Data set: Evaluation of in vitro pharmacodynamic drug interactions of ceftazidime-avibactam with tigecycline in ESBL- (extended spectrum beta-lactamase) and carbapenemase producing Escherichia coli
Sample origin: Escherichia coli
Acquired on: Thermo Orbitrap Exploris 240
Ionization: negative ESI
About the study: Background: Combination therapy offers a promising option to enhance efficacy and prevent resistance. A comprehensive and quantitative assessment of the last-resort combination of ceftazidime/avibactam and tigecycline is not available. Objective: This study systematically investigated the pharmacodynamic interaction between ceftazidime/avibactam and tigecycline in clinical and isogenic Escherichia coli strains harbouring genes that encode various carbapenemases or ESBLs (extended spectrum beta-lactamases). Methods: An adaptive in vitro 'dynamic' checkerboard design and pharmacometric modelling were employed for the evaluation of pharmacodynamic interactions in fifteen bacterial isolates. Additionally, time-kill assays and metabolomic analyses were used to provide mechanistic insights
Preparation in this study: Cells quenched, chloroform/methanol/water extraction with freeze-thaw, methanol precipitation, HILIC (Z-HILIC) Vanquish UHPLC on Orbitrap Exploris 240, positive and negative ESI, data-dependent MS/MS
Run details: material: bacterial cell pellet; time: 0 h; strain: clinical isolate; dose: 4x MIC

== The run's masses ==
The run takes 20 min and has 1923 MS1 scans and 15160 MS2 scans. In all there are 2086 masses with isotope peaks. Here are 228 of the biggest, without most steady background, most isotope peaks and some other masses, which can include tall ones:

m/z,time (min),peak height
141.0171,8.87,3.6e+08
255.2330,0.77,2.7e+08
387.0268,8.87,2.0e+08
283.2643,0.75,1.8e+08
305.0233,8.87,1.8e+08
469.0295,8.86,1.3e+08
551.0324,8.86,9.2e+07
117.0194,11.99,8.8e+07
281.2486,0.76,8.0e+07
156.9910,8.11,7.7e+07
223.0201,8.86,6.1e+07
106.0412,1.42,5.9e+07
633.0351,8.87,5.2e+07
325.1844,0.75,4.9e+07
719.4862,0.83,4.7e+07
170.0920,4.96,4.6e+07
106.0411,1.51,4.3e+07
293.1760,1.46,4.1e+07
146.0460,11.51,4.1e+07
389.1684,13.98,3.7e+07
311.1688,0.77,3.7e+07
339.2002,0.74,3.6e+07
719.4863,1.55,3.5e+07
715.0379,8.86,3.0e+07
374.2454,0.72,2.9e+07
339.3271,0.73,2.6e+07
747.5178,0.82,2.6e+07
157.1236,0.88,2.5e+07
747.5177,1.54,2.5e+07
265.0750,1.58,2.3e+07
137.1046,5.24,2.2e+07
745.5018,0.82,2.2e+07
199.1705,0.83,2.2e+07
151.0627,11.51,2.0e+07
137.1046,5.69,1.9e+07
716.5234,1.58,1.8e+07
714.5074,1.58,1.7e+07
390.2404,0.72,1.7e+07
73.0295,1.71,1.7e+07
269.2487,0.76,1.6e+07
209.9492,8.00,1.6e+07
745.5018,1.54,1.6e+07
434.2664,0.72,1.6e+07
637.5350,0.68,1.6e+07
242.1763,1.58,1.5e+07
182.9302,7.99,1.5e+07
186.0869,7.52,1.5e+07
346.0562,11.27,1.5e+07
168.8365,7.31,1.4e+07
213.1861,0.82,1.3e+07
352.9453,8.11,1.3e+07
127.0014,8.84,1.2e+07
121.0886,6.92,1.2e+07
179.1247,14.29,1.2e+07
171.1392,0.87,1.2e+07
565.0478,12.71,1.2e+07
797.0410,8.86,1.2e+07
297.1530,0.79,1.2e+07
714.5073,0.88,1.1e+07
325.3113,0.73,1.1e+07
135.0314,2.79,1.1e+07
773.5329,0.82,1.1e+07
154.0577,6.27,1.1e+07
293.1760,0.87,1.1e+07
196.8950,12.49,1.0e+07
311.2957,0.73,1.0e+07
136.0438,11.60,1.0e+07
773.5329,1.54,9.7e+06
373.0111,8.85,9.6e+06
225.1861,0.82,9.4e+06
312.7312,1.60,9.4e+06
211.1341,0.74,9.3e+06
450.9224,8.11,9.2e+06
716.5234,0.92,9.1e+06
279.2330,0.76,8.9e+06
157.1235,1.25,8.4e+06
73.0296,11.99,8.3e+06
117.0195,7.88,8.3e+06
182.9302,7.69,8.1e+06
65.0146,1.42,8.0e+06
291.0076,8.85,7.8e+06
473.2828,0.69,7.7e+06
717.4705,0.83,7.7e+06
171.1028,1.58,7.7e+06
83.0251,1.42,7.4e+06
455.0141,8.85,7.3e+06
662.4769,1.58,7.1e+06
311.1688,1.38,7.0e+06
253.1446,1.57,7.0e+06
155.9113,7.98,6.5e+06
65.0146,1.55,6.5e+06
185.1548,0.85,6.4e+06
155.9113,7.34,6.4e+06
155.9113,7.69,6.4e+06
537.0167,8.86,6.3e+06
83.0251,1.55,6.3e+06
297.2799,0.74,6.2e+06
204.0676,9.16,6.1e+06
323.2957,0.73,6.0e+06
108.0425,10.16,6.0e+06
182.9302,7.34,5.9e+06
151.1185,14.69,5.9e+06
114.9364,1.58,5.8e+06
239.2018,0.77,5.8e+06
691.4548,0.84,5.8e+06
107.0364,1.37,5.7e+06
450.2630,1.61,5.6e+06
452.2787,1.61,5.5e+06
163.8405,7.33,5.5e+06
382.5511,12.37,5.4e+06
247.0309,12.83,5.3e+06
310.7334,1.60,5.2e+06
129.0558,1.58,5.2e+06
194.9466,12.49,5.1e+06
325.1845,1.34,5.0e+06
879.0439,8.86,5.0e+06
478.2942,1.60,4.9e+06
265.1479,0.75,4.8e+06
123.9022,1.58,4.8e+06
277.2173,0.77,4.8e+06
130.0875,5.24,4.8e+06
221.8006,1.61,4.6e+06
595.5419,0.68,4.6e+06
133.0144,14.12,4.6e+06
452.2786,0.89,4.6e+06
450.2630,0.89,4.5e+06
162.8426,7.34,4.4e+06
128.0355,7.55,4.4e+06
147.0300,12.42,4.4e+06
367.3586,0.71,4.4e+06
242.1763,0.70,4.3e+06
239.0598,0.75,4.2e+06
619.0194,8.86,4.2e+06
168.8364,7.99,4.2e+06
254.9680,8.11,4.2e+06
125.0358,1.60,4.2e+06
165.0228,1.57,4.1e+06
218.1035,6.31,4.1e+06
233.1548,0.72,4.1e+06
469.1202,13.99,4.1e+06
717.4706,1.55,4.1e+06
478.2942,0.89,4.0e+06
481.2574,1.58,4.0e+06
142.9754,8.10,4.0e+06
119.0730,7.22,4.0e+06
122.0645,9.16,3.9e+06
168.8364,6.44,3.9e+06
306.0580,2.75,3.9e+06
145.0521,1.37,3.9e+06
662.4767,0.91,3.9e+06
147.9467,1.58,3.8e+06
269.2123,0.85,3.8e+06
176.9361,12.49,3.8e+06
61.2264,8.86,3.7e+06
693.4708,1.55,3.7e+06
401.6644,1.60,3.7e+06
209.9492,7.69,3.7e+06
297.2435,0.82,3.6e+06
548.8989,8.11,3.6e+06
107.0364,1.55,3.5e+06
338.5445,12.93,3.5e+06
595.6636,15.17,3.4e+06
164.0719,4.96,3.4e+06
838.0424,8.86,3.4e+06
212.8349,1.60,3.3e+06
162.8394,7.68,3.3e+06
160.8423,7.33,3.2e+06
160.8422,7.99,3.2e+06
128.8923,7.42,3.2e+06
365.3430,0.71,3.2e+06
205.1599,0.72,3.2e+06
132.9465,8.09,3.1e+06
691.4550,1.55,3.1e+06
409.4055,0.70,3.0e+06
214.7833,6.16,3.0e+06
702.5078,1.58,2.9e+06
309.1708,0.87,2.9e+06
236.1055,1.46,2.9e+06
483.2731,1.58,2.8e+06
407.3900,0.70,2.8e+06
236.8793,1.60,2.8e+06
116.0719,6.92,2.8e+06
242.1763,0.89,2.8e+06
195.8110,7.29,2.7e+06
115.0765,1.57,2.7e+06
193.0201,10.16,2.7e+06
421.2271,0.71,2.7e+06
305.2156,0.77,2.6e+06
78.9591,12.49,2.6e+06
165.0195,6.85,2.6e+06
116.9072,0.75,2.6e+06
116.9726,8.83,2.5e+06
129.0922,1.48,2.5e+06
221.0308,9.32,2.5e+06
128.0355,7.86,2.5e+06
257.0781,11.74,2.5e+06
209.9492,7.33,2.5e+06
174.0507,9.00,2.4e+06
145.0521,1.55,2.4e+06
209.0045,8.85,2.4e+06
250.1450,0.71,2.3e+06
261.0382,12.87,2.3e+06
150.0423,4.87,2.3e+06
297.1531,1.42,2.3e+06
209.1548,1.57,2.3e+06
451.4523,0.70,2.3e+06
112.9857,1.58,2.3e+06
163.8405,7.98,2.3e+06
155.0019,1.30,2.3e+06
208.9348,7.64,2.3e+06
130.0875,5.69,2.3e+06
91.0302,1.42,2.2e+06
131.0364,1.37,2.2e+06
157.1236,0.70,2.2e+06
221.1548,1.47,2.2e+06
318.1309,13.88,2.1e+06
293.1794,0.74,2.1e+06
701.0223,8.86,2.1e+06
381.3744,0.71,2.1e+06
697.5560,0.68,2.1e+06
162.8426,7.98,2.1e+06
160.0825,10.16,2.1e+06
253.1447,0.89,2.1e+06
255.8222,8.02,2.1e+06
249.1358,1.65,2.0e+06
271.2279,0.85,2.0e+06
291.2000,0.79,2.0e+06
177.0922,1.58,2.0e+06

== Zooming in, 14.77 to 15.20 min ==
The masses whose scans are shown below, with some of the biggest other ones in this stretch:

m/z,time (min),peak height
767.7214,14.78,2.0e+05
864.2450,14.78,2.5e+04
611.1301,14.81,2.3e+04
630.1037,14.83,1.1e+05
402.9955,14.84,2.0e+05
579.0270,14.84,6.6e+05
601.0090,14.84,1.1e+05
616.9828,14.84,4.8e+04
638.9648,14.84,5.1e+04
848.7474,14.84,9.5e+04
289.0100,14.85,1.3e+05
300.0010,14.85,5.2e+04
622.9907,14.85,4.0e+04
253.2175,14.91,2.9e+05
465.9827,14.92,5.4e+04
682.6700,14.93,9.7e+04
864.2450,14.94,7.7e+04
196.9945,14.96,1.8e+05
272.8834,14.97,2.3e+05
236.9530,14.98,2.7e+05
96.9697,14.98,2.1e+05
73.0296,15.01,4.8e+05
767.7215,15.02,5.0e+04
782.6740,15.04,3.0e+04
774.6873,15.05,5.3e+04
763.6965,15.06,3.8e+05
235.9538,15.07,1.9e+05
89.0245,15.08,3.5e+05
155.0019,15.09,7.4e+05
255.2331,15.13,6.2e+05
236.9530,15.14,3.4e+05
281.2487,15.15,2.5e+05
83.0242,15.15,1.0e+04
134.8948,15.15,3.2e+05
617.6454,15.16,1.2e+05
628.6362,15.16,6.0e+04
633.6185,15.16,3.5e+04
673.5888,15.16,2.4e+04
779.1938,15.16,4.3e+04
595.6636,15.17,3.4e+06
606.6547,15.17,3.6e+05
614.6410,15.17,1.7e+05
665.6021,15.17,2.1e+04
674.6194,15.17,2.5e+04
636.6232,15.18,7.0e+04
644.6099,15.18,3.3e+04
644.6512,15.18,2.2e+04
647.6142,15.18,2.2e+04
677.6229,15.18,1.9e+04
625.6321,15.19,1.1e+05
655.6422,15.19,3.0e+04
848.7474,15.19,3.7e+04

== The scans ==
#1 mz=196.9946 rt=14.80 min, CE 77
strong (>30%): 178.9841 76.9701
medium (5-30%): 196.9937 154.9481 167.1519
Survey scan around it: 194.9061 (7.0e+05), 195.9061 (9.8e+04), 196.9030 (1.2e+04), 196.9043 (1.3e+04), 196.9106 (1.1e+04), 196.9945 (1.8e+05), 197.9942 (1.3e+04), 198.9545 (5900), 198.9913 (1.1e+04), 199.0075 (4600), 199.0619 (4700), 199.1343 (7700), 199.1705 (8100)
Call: Reads as inorganic or metal-containing ion. This scan alone may not settle the call. (p = 0.78)

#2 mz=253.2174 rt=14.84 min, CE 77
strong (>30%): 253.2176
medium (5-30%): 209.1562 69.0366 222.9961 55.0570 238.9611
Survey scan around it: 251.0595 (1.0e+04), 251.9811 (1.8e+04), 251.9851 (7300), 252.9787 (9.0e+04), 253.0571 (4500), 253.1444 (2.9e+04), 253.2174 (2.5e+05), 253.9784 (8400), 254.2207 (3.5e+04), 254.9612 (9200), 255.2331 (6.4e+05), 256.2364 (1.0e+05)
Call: The ion is C16H29O2-.

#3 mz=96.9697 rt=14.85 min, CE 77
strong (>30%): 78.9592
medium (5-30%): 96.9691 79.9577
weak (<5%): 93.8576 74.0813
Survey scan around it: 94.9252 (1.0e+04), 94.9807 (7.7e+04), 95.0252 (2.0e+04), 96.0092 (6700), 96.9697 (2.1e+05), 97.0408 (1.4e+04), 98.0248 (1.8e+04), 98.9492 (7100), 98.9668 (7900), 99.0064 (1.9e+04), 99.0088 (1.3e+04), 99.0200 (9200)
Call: Best ion formula, uncertain: CH2ClO3-. This scan alone may not settle the call. (p = 0.87).
Chance of each structure for CH3ClO3 [M-H]-: chloromethanetriol, OC(O)(O)Cl: 0.21; not listed: 0.79
Peaks: 78.9592 CClO2- (H2O lost); 96.9691 precursor

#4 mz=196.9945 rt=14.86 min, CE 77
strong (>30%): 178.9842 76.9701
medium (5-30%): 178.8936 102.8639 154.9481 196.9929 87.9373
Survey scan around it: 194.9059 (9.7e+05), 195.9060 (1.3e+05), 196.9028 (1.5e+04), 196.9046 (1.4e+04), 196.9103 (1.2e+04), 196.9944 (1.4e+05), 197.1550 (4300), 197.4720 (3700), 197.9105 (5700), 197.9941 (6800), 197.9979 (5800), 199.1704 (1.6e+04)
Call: Reads as inorganic or metal-containing ion. (p = 0.80)

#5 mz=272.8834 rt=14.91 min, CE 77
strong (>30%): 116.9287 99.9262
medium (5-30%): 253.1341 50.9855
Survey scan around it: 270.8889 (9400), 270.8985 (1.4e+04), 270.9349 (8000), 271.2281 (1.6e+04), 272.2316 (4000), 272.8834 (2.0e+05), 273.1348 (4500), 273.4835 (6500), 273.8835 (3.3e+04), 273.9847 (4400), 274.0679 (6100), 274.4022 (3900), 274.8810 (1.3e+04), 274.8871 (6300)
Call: Reads as inorganic or metal-containing ion. (p = 0.65)

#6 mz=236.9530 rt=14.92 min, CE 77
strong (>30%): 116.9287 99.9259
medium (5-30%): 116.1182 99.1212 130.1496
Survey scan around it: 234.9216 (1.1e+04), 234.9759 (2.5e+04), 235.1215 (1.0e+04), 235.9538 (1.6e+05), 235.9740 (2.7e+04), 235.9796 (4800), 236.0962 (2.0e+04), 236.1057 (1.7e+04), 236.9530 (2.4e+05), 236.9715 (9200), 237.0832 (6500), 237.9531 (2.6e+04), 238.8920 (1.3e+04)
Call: Reads as inorganic or metal-containing ion. (p = 0.65)

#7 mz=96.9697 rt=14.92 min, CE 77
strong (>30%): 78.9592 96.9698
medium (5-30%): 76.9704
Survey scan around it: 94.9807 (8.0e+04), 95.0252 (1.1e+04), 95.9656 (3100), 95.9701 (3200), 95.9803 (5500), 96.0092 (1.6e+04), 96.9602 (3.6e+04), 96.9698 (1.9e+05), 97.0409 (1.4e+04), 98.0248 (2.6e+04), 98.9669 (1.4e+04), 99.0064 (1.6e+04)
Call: Best ion formula, uncertain: CH2ClO3-. This scan alone may not settle the call. (p = 0.87).
Chance of each structure for CH3ClO3 [M-H]-: chloromethanetriol, OC(O)(O)Cl: 0.21; not listed: 0.79
Peaks: 78.9592 CClO2- (H2O lost); 96.9698 precursor

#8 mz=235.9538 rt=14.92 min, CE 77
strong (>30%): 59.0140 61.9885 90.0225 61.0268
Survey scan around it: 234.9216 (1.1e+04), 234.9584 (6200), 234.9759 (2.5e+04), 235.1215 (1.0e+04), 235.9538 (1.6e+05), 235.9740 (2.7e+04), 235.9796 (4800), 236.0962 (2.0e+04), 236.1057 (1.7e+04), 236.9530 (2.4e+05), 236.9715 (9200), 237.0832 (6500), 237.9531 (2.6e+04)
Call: Reads as inorganic or metal-containing ion. This scan alone may not settle the call. (p = 0.78)

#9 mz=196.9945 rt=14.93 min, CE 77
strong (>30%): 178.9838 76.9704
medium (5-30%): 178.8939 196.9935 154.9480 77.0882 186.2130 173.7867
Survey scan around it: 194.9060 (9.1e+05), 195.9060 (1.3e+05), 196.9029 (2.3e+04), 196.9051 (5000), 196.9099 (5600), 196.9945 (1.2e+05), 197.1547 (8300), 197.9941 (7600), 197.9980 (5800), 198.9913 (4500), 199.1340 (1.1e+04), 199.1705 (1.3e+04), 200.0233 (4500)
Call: Reads as inorganic or metal-containing ion. (p = 0.80)

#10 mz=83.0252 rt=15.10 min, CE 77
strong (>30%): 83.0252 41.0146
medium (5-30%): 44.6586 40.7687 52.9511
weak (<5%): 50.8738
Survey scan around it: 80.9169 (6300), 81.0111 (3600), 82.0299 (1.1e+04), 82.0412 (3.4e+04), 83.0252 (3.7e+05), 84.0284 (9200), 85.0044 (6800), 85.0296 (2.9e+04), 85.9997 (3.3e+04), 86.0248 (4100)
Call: The ion is C3H3N2O-. This scan alone may not settle the call. (p = 0.98).
Chance of each structure for C3H4N2O [M-H]-: 1,3-Dihydroimidazol-2-one, O=c1[nH]cc[nH]1: 0.29; 4H-1,3-oxazol-5-imine, N=C1CN=CO1: 0.04; Cyanoacetamide, N#CCC(N)=O: 0.04; not listed: 0.63

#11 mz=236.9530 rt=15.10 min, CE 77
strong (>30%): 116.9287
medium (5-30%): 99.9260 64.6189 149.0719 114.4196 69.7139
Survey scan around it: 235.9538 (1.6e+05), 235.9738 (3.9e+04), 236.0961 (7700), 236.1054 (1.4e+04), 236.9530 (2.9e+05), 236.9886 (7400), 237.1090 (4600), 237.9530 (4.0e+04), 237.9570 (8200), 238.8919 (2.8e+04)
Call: Reads as inorganic or metal-containing ion. This scan alone may not settle the call. (p = 0.78)

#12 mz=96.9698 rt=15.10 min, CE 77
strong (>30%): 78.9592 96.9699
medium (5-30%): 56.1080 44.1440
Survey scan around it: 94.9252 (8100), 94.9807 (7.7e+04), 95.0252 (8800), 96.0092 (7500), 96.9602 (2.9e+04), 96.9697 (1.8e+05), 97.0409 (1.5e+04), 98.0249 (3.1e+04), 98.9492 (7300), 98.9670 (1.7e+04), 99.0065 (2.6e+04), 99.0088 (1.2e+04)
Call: Best ion formula, uncertain: CH2ClO3-. This scan alone may not settle the call. (p = 0.87).
Chance of each structure for CH3ClO3 [M-H]-: chloromethanetriol, OC(O)(O)Cl: 0.21; not listed: 0.79
Peaks: 78.9592 CClO2- (H2O lost); 96.9699 precursor

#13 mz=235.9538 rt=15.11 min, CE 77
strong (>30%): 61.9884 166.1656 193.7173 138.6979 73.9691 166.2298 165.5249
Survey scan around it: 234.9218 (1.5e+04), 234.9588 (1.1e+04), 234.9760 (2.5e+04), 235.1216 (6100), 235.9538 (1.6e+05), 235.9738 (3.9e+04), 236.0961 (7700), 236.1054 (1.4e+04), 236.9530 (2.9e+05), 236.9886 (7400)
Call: Reads as inorganic or metal-containing ion. This scan alone may not settle the call. (p = 0.78)

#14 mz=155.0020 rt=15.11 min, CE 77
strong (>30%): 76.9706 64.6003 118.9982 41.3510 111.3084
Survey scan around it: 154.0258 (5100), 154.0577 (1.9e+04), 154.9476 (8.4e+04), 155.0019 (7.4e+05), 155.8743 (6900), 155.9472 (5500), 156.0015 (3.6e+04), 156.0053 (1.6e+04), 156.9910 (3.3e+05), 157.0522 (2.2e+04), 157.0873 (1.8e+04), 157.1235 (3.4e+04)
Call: The ion is C3H7O5S-. This scan alone may not settle the call. (p = 0.91).
Chance of each structure for C3H8O5S [M-H]-: methyl 2,2-dihydroxyethanesulfonate, COS(=O)(=O)CC(O)O: 0.12; not listed: 0.88
Peaks: 76.9706 CHO2S- (C2H6O3 lost); 118.9982 C3H3O5-

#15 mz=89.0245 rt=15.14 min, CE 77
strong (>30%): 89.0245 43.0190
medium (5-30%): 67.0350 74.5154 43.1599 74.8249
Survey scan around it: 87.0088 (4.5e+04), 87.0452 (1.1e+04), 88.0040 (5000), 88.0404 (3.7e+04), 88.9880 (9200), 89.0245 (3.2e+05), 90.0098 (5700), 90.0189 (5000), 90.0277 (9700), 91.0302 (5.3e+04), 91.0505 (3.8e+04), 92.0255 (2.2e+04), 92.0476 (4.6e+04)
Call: The ion is C3H5O3-. This scan alone may not settle the call. (p = 0.98).
Peaks: 43.0190 C2H3O- (CH2O2 lost); 89.0245 precursor

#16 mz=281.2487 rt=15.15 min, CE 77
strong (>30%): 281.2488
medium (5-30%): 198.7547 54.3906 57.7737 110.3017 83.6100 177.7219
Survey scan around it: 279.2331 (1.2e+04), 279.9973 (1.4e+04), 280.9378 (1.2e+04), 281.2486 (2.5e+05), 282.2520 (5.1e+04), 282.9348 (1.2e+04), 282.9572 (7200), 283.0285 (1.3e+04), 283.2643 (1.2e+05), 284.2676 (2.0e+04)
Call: The ion is C18H33O2-. This scan alone may not settle the call.

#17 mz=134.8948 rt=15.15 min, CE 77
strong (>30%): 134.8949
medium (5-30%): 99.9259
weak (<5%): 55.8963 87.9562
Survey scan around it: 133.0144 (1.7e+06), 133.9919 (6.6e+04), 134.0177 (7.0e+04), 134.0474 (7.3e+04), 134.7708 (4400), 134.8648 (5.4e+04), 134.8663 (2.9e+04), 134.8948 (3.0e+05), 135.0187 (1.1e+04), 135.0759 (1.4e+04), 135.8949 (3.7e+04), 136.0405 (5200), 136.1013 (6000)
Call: Reads as inorganic or metal-containing ion. This scan alone may not settle the call. (p = 0.78)

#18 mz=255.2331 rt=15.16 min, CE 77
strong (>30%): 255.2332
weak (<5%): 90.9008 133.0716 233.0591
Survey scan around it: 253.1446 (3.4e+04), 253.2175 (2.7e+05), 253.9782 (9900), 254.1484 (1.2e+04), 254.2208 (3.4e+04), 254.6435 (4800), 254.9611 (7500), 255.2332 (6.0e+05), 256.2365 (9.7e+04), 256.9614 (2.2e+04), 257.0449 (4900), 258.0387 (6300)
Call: The ion is C16H31O2-.

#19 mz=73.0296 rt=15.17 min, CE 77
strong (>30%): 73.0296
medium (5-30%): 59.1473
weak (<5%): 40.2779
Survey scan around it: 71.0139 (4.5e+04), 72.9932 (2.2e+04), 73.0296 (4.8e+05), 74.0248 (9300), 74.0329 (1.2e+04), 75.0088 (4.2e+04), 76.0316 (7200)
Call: Best ion formula, uncertain: C3H5O2-. This scan alone may not settle the call.

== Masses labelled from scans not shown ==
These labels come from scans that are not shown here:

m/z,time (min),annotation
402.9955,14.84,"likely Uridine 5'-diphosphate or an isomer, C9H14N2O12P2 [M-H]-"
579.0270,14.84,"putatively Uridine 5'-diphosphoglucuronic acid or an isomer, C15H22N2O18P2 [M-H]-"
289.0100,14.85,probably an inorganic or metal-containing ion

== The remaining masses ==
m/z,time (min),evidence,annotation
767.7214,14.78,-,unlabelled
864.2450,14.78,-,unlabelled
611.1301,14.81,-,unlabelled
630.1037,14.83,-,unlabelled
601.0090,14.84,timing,probably [M+Na-2H]- of the molecule that gives 579.0270 (putatively Uridine 5'-diphosphoglucuronic acid or an isomer)
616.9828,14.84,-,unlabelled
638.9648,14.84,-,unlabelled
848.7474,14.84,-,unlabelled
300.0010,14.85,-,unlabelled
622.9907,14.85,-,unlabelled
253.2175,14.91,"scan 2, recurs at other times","probably C16H29O2- (perhaps background, or a peak's tail)"
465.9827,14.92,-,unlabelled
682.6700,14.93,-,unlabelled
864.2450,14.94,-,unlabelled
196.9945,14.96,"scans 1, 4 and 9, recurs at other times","probably an inorganic or metal-containing ion (perhaps background, or a peak's tail)"
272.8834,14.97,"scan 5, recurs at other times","probably an inorganic or metal-containing ion (perhaps background, or a peak's tail)"
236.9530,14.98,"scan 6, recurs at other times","probably an inorganic or metal-containing ion (perhaps background, or a peak's tail)"
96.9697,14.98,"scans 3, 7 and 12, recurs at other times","tentatively CH2ClO3- (perhaps background, or a peak's tail)"
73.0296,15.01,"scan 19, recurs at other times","tentatively C3H5O2- (perhaps background, or a peak's tail)"
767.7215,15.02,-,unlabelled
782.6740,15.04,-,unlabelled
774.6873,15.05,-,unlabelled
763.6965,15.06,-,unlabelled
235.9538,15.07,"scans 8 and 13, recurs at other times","probably an inorganic or metal-containing ion (perhaps background, or a peak's tail)"
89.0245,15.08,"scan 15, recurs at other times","probably C3H5O3- (perhaps background, or a peak's tail)"
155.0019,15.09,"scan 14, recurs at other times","probably C3H7O5S- (perhaps background, or a peak's tail)"
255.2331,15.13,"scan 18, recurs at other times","probably C16H31O2- (perhaps background, or a peak's tail)"
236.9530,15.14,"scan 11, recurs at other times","probably an inorganic or metal-containing ion (perhaps background, or a peak's tail)"
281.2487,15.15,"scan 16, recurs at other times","probably C18H33O2- (perhaps background, or a peak's tail)"
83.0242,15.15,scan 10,probably C3H3N2O-
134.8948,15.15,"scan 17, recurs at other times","probably an inorganic or metal-containing ion (perhaps background, or a peak's tail)"
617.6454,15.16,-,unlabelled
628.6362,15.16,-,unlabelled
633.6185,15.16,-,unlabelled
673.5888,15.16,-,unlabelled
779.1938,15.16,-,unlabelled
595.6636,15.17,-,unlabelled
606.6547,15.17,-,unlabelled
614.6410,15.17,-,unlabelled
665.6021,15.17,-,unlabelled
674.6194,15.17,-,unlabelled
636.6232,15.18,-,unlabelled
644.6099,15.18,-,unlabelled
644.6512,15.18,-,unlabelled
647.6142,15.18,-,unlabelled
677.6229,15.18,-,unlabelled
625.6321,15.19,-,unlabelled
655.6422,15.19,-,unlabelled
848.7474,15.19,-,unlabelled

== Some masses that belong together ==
- At 14.84 min, 2 masses probably come from one molecule, putatively Uridine 5'-diphosphoglucuronic acid or an isomer (C15H22N2O18P2): 579.0270 [M-H]- and 601.0090 [M+Na-2H]-.